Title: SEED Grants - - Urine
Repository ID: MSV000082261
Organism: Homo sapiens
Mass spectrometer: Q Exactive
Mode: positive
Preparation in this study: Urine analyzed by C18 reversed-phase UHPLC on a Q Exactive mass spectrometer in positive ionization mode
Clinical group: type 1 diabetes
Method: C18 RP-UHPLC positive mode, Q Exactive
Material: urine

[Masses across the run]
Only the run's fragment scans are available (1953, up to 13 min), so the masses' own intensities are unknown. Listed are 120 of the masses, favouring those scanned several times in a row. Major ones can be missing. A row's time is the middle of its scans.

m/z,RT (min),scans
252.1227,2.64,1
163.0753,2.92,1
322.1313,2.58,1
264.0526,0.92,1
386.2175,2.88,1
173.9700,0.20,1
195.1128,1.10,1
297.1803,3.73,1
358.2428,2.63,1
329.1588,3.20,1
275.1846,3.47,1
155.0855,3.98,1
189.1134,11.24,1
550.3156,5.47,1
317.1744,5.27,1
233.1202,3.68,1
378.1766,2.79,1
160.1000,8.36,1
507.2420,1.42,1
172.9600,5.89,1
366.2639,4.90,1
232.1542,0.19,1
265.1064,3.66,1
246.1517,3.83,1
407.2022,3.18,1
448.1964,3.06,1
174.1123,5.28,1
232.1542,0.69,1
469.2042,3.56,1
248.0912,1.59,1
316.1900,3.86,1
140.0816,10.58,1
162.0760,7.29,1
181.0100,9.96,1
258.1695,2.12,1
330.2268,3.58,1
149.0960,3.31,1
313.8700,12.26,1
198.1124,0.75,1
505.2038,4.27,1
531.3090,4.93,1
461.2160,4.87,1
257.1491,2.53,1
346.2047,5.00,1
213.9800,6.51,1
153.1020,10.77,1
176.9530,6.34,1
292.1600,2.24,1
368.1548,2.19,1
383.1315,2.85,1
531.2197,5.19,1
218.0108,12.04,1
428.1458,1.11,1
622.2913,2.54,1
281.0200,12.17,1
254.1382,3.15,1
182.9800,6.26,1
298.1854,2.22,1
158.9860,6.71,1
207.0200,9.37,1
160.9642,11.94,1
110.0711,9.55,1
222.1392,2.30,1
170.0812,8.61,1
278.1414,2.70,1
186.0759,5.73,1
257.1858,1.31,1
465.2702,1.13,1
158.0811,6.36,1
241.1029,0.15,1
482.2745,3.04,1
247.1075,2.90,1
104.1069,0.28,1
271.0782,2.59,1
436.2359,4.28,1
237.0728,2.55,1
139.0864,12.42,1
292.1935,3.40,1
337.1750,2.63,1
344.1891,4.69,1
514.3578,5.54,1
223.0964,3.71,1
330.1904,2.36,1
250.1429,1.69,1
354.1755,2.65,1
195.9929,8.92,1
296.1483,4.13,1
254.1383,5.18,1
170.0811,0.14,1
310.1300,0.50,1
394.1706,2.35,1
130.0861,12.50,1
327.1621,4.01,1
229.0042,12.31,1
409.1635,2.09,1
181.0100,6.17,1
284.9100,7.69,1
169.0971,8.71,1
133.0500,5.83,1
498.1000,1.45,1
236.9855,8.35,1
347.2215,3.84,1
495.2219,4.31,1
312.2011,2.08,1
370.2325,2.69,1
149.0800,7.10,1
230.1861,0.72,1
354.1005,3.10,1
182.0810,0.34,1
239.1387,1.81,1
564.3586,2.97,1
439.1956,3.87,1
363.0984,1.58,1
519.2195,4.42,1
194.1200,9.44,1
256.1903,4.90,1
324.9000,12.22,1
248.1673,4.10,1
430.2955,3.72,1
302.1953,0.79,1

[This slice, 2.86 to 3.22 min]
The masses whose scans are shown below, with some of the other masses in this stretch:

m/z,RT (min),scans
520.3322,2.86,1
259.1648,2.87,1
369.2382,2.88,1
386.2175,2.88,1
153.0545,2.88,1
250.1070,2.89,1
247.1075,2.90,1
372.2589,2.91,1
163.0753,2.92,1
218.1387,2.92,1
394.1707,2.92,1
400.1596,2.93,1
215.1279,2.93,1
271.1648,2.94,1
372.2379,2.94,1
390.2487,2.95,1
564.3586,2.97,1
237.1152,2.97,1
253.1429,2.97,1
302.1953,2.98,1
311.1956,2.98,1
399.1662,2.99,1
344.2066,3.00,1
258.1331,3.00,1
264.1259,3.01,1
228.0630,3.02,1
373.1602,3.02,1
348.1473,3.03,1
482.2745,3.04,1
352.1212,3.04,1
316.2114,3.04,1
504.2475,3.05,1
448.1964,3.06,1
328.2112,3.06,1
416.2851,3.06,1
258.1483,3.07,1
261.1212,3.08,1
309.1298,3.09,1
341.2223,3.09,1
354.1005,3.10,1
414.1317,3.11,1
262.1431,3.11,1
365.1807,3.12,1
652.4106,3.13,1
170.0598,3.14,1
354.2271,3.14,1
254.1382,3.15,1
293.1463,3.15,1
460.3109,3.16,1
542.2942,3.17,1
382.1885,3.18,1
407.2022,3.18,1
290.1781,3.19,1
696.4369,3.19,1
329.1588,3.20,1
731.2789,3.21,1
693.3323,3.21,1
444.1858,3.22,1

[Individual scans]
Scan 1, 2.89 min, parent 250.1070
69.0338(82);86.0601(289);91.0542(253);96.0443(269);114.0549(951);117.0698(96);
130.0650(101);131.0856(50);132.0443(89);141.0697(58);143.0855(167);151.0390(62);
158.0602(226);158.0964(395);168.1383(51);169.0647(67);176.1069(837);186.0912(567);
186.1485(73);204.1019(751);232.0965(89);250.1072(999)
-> Assigned product ions: 204.1019 C12H14NO2+, 186.0912 C12H12NO+, 176.1069 C11H14NO+, 114.0549 C5H8NO2+. C13H16NO4+; most likely C13H15NO4 as [M+H]+. No structure assigned. Estimated probability 0.93.
Structure candidates for C13H15NO4 [M+H]+, most likely first:
- 2-(5-hydroxy-6-oxopiperidin-2-yl)-2-phenylacetic acid, O=C1NC(C(C(=O)O)c2ccccc2)CCC1O (0.16)
- other (0.84)

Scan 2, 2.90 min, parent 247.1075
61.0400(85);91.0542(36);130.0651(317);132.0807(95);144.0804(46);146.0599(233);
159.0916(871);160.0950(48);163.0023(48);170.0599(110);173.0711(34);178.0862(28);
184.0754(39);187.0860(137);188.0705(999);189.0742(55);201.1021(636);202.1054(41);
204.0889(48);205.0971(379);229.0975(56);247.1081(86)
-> Assigned product ions: 205.0971 C11H13N2O2+, 201.1021 C12H13N2O+, 188.0705 C11H10NO2+, 159.0916 C10H11N2+, 146.0599 C9H8NO+, 130.0651 C9H8N+. [M+H]+ of N-Acetyltryptophan (C13H14N2O3); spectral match. CC(=O)NC(Cc1c[nH]c2ccccc12)C(=O)O. (Carboxylic acids and derivatives)

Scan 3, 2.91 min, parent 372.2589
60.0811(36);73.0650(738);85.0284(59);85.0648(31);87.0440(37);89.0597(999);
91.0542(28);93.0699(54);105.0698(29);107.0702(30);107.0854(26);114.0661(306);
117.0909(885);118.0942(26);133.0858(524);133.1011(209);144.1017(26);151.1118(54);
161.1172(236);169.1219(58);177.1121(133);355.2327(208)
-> Neutral losses: NH3 to 355.2327. Fragments: 117.0909 C6H13O2+, 89.0597 C4H9O2+, 73.0650 C4H9O+. [M+NH4]+ of C16H34O8, probably CCOCCOCCOCCOCCOCCOCCOCCO. Estimated probability 0.71. Class: Organooxygen compounds.
Structure candidates for C16H34O8 [M+NH4]+, most likely first:
- CCOCCOCCOCCOCCOCCOCCOCCO (0.71)
- other (0.29)

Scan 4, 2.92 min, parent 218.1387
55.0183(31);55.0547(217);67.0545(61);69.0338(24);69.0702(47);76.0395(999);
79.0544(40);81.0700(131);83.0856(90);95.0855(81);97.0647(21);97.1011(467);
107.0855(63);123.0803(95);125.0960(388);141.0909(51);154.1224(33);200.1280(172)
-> Assigned ions: 125.0960 C8H13O+, 97.1011 C7H13+, 76.0395 C2H6NO2+, 55.0547 C4H7+. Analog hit: 3-hydroxynonanoyl glycine | CCCCCCC(O)CC(=O)NCC(=O)O | [M+H]+ | delta -14.0157 | -CH2. So [M+H]+ of C10H19NO4. Reads as one CH2 fewer (demethylated form or lower homolog). The link is tentative.

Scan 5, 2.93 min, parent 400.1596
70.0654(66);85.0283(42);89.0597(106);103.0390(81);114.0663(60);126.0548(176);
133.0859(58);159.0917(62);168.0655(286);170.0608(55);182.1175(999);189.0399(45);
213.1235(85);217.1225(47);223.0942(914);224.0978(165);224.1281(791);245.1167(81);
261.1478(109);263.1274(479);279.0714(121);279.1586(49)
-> Peaks explained: 263.1274 C15H19O4+, 224.1281 C12H18NO3+, 182.1175 C10H16NO2+. C18H26NO9+; most likely C18H25NO9 as [M+H]+. No structure assigned. Estimated probability 0.97.

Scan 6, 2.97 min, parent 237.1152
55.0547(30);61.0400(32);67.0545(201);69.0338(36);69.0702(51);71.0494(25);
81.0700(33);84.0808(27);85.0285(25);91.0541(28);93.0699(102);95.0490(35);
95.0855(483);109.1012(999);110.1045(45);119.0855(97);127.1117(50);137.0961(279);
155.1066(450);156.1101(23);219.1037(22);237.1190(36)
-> Fragment formulas: 155.1066 C9H15O2+, 137.0961 C9H13O+, 109.1012 C8H13+, 95.0855 C7H11+. C10H21O4S+; most likely C10H20O4S as [M+H]+. No structure assigned. Estimated probability 0.93. Class: Hydroxy acids and derivatives.
Structure candidates for C10H20O4S [M+H]+, most likely first:
- C[S+]([O-])CCCCCCC(O)CC(=O)O (in silico) (0.07)
- C[S+]([O-])CCCCCC(O)CCC(=O)O (in silico) (0.04)
- other (0.89)

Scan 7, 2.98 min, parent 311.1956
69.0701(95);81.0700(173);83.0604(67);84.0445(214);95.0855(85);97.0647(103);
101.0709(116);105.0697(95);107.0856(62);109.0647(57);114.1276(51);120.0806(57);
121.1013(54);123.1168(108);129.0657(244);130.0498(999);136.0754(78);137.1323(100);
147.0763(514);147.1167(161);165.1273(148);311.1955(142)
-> Assigned ions: 147.0763 C5H11N2O3+, 130.0498 C5H8NO3+, 129.0657 C5H9N2O2+, 84.0445 C4H6NO+. C16H27N2O4+; most likely C16H26N2O4 as [M+H]+. No structure assigned. Estimated probability 0.96.

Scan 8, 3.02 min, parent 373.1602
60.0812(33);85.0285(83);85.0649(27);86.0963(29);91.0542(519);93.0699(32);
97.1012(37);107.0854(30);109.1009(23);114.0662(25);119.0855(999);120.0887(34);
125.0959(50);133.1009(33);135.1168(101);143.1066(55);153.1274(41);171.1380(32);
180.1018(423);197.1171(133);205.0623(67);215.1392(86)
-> Tentative formulas, best first: C16H25N2O8+, score 0.63. If right, neutral C16H24N2O8, [M+H]+. If C16H25N2O8+: fragments: 215.1392 C10H19N2O3+, 197.1171 C11H17O3+, 180.1018 C10H14NO2+, 135.1168 C10H15+, 119.0855 C9H11+, 91.0542 C7H7+. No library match.

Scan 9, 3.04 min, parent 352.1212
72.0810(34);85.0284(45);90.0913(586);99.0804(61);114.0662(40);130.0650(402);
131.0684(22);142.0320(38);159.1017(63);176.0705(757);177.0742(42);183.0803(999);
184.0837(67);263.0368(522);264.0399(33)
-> Assigned ions: 183.0803 C13H11O+, 176.0705 C10H10NO2+. Best ion formula, uncertain: C17H22NO5S+. Estimated probability 0.62.
Structure candidates for C17H21NO5S [M+H]+, most likely first:
- CN(C)CCOC(c1ccccc1)c1ccc(OS(=O)(=O)O)cc1 (in silico) (0.11)
- other (0.89)

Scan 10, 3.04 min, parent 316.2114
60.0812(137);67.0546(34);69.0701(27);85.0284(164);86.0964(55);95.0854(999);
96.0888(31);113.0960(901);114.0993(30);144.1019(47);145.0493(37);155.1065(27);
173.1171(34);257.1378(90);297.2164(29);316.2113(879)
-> Fragment formulas: 257.1378 C13H21O5+, 113.0960 C7H13O+, 95.0854 C7H11+, 86.0964 C5H12N+, 85.0284 C4H5O2+, 60.0812 C3H10N+. C16H30NO5+; most likely C16H29NO5 as [M+H]+. No structure assigned. Estimated probability 0.90.

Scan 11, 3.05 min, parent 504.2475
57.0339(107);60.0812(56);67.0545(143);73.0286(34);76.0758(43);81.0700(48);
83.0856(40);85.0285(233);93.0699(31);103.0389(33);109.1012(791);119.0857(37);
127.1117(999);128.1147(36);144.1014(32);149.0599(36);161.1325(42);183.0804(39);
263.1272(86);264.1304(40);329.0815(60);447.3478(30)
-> By mass alone: 127.1117 C8H15O+, 109.1012 C8H13+, 85.0285 C4H5O2+, 67.0545 C5H7+, 57.0339 C3H5O+. Possible markers: 85.0285 (the acylcarnitine marker). No confident formula. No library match.

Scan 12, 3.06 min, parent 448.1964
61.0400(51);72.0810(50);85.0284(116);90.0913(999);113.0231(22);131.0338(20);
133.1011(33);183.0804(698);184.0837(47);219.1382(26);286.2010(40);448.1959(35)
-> Peaks explained: 183.0804 C13H11O+, 90.0913 C4H12NO+, 85.0284 C4H5O2+. Best ion formula, uncertain: C23H30NO8+. Estimated probability 0.52.

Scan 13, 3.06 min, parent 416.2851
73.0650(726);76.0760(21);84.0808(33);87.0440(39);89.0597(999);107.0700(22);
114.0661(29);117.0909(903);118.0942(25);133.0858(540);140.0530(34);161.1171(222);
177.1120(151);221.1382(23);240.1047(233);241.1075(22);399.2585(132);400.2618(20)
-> Neutral losses: NH3 to 399.2585. Peaks explained: 177.1120 C8H17O4+, 161.1171 C8H17O3+, 133.0858 C6H13O3+, 117.0909 C6H13O2+, 89.0597 C4H9O2+, 73.0650 C4H9O+. [M+NH4]+ of C18H38O9, probably 3,6,9,12,15,18,21,24-octaoxahexacosan-1-ol, CCOCCOCCOCCOCCOCCOCCOCCOCCO. Estimated probability 0.73. Class: Organooxygen compounds.
Structure candidates for C18H38O9 [M+NH4]+, most likely first:
- 3,6,9,12,15,18,21,24-octaoxahexacosan-1-ol, CCOCCOCCOCCOCCOCCOCCOCCOCCO (0.73)
- other (0.27)

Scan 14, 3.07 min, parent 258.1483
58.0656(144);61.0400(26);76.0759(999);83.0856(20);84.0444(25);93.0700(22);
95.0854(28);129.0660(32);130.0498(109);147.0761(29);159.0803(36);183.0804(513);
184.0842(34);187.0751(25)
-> Best ion formula, uncertain: C16H20NO2+. Estimated probability 0.72.

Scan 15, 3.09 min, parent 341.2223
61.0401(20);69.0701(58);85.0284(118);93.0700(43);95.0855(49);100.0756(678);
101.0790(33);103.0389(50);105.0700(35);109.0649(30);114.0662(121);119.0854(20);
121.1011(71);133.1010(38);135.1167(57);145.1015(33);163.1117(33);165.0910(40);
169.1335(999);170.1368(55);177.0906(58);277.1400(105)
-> By mass alone: 169.1335 C9H17N2O+, 121.1011 C9H13+, 114.0662 C4H8N3O+, 100.0756 C5H10NO+, 85.0284 C4H5O2+. Tentative formulas, best first: C21H29N2O2+, score 0.24. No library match.

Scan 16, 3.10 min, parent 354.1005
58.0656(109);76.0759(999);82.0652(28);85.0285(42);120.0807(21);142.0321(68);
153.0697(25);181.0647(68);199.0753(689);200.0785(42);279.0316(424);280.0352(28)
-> Tentative formulas, best first: C16H20NO6S+, score 0.82. If right, neutral C16H19NO6S, [M+H]+. If C16H20NO6S+: peaks explained: 279.0316 C13H11O5S+, 199.0753 C13H11O2+, 76.0759 C3H10NO+, 58.0656 C3H8N+. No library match.

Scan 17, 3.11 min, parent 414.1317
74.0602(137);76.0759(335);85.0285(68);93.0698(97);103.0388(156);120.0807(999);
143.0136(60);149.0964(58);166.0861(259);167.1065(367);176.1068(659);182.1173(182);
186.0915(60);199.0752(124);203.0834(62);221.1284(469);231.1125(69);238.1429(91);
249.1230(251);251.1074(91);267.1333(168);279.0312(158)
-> By mass alone: 120.0807 C8H10N+, 103.0388 C4H7O3+, 93.0698 C7H9+, 76.0759 C3H10NO+, 74.0602 C3H8NO+. Possible markers: 120.0807 (phenylalanine immonium). Tentative formulas, best first: C17H24N3O7S+, score 0.35. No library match.

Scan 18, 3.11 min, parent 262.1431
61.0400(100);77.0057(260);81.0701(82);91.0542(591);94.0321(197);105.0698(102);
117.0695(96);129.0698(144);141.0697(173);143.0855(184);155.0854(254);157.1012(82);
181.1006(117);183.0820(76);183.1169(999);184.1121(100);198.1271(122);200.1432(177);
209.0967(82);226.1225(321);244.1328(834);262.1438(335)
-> C15H20NO3+; most likely C15H19NO3 as [M+H]+. No structure assigned. Estimated probability 0.95.

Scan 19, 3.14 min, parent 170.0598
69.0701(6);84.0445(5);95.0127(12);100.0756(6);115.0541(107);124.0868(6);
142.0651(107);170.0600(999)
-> Fragment formulas: 142.0651 C10H8N+, 115.0541 C9H7+. Composition C11H8NO+; not identified further. Estimated probability 1.00.

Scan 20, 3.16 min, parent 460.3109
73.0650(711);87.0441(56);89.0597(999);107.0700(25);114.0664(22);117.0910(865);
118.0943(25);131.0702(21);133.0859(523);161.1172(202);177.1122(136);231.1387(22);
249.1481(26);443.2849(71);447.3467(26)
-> Fragments: 117.0910 C6H13O2+, 89.0597 C4H9O2+. [M+NH4]+ of C20H42O10, probably PEG-10EO, CCOCCOCCOCCOCCOCCOCCOCCOCCOCCO. Estimated probability 0.74. Class: Organooxygen compounds.
Structure candidates for C20H42O10 [M+NH4]+, most likely first:
- PEG-10EO, CCOCCOCCOCCOCCOCCOCCOCCOCCOCCO (0.74)
- other (0.26)

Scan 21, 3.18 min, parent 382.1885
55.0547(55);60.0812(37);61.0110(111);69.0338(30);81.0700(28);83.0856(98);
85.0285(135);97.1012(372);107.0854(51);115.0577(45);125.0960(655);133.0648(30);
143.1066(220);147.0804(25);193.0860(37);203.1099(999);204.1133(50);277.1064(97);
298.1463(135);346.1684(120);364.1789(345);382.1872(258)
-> Best ion formula, uncertain: C16H32NO7S+. Estimated probability 0.51.

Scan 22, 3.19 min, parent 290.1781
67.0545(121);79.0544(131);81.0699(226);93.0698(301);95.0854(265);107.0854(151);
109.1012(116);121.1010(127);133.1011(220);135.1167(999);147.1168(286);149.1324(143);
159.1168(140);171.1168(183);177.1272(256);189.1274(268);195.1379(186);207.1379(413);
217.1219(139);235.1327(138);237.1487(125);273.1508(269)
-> Fragments: 207.1379 C13H19O2+, 135.1167 C10H15+. C14H28NO3S+; most likely C14H24O3S as [M+NH4]+. No structure assigned. Estimated probability 0.72.

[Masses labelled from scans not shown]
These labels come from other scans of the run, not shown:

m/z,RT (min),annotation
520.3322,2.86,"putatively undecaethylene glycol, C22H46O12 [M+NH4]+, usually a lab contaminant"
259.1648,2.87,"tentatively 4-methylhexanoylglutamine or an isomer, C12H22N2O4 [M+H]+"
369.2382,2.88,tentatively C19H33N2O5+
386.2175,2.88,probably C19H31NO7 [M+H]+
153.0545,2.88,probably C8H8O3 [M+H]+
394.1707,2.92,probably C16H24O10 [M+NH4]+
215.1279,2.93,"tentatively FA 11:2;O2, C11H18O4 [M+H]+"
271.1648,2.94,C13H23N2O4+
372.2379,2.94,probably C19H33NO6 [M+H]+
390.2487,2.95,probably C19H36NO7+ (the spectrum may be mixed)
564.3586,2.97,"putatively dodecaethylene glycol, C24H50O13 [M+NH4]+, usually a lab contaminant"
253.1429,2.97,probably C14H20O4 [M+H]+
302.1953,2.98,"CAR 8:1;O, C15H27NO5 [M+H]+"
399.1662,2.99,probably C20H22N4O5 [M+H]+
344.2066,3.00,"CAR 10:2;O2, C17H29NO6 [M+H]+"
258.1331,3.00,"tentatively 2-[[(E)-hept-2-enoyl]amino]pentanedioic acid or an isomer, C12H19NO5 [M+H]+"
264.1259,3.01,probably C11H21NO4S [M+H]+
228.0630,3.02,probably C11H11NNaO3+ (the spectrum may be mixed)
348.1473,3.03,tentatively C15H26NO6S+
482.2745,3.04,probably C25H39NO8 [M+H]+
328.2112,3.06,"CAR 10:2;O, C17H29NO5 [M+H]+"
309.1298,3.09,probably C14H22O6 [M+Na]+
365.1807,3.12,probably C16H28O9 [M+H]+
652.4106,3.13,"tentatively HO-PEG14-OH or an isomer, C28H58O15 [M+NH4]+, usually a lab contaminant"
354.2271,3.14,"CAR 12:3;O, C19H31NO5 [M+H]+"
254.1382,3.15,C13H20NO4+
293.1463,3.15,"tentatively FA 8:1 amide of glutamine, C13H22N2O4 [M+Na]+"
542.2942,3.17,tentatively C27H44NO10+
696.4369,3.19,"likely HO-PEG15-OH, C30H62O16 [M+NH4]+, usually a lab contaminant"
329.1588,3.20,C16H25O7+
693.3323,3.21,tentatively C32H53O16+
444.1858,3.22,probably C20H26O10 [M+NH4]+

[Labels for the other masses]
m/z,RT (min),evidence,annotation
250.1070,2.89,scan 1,probably C13H15NO4 [M+H]+
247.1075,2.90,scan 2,"putatively N-Acetyltryptophan, C13H14N2O3 [M+H]+"
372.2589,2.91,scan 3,"likely CCOCCOCCOCCOCCOCCOCCOCCO, C16H34O8 [M+NH4]+, usually a lab contaminant"
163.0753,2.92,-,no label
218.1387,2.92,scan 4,probably C10H19NO4 [M+H]+
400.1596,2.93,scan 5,probably C18H25NO9 [M+H]+
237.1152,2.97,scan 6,probably C10H20O4S [M+H]+
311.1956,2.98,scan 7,probably C16H26N2O4 [M+H]+
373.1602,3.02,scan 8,no label
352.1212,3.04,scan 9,tentatively C17H22NO5S+
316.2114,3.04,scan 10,probably C16H29NO5 [M+H]+
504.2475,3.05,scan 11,no label
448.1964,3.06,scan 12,tentatively C23H30NO8+
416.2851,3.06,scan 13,"likely 3,6,9,12,15,18,21,24-octaoxahexacosan-1-ol, C18H38O9 [M+NH4]+, usually a lab contaminant"
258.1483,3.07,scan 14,tentatively C16H20NO2+
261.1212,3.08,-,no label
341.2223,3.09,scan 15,no label
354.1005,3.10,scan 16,no label
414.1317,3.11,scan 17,no label
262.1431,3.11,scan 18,probably C15H19NO3 [M+H]+
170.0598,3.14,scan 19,C11H8NO+
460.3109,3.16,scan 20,"likely PEG-10EO, C20H42O10 [M+NH4]+, usually a lab contaminant"
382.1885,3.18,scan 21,tentatively C16H32NO7S+
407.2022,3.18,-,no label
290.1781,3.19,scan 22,probably C14H24O3S [M+NH4]+
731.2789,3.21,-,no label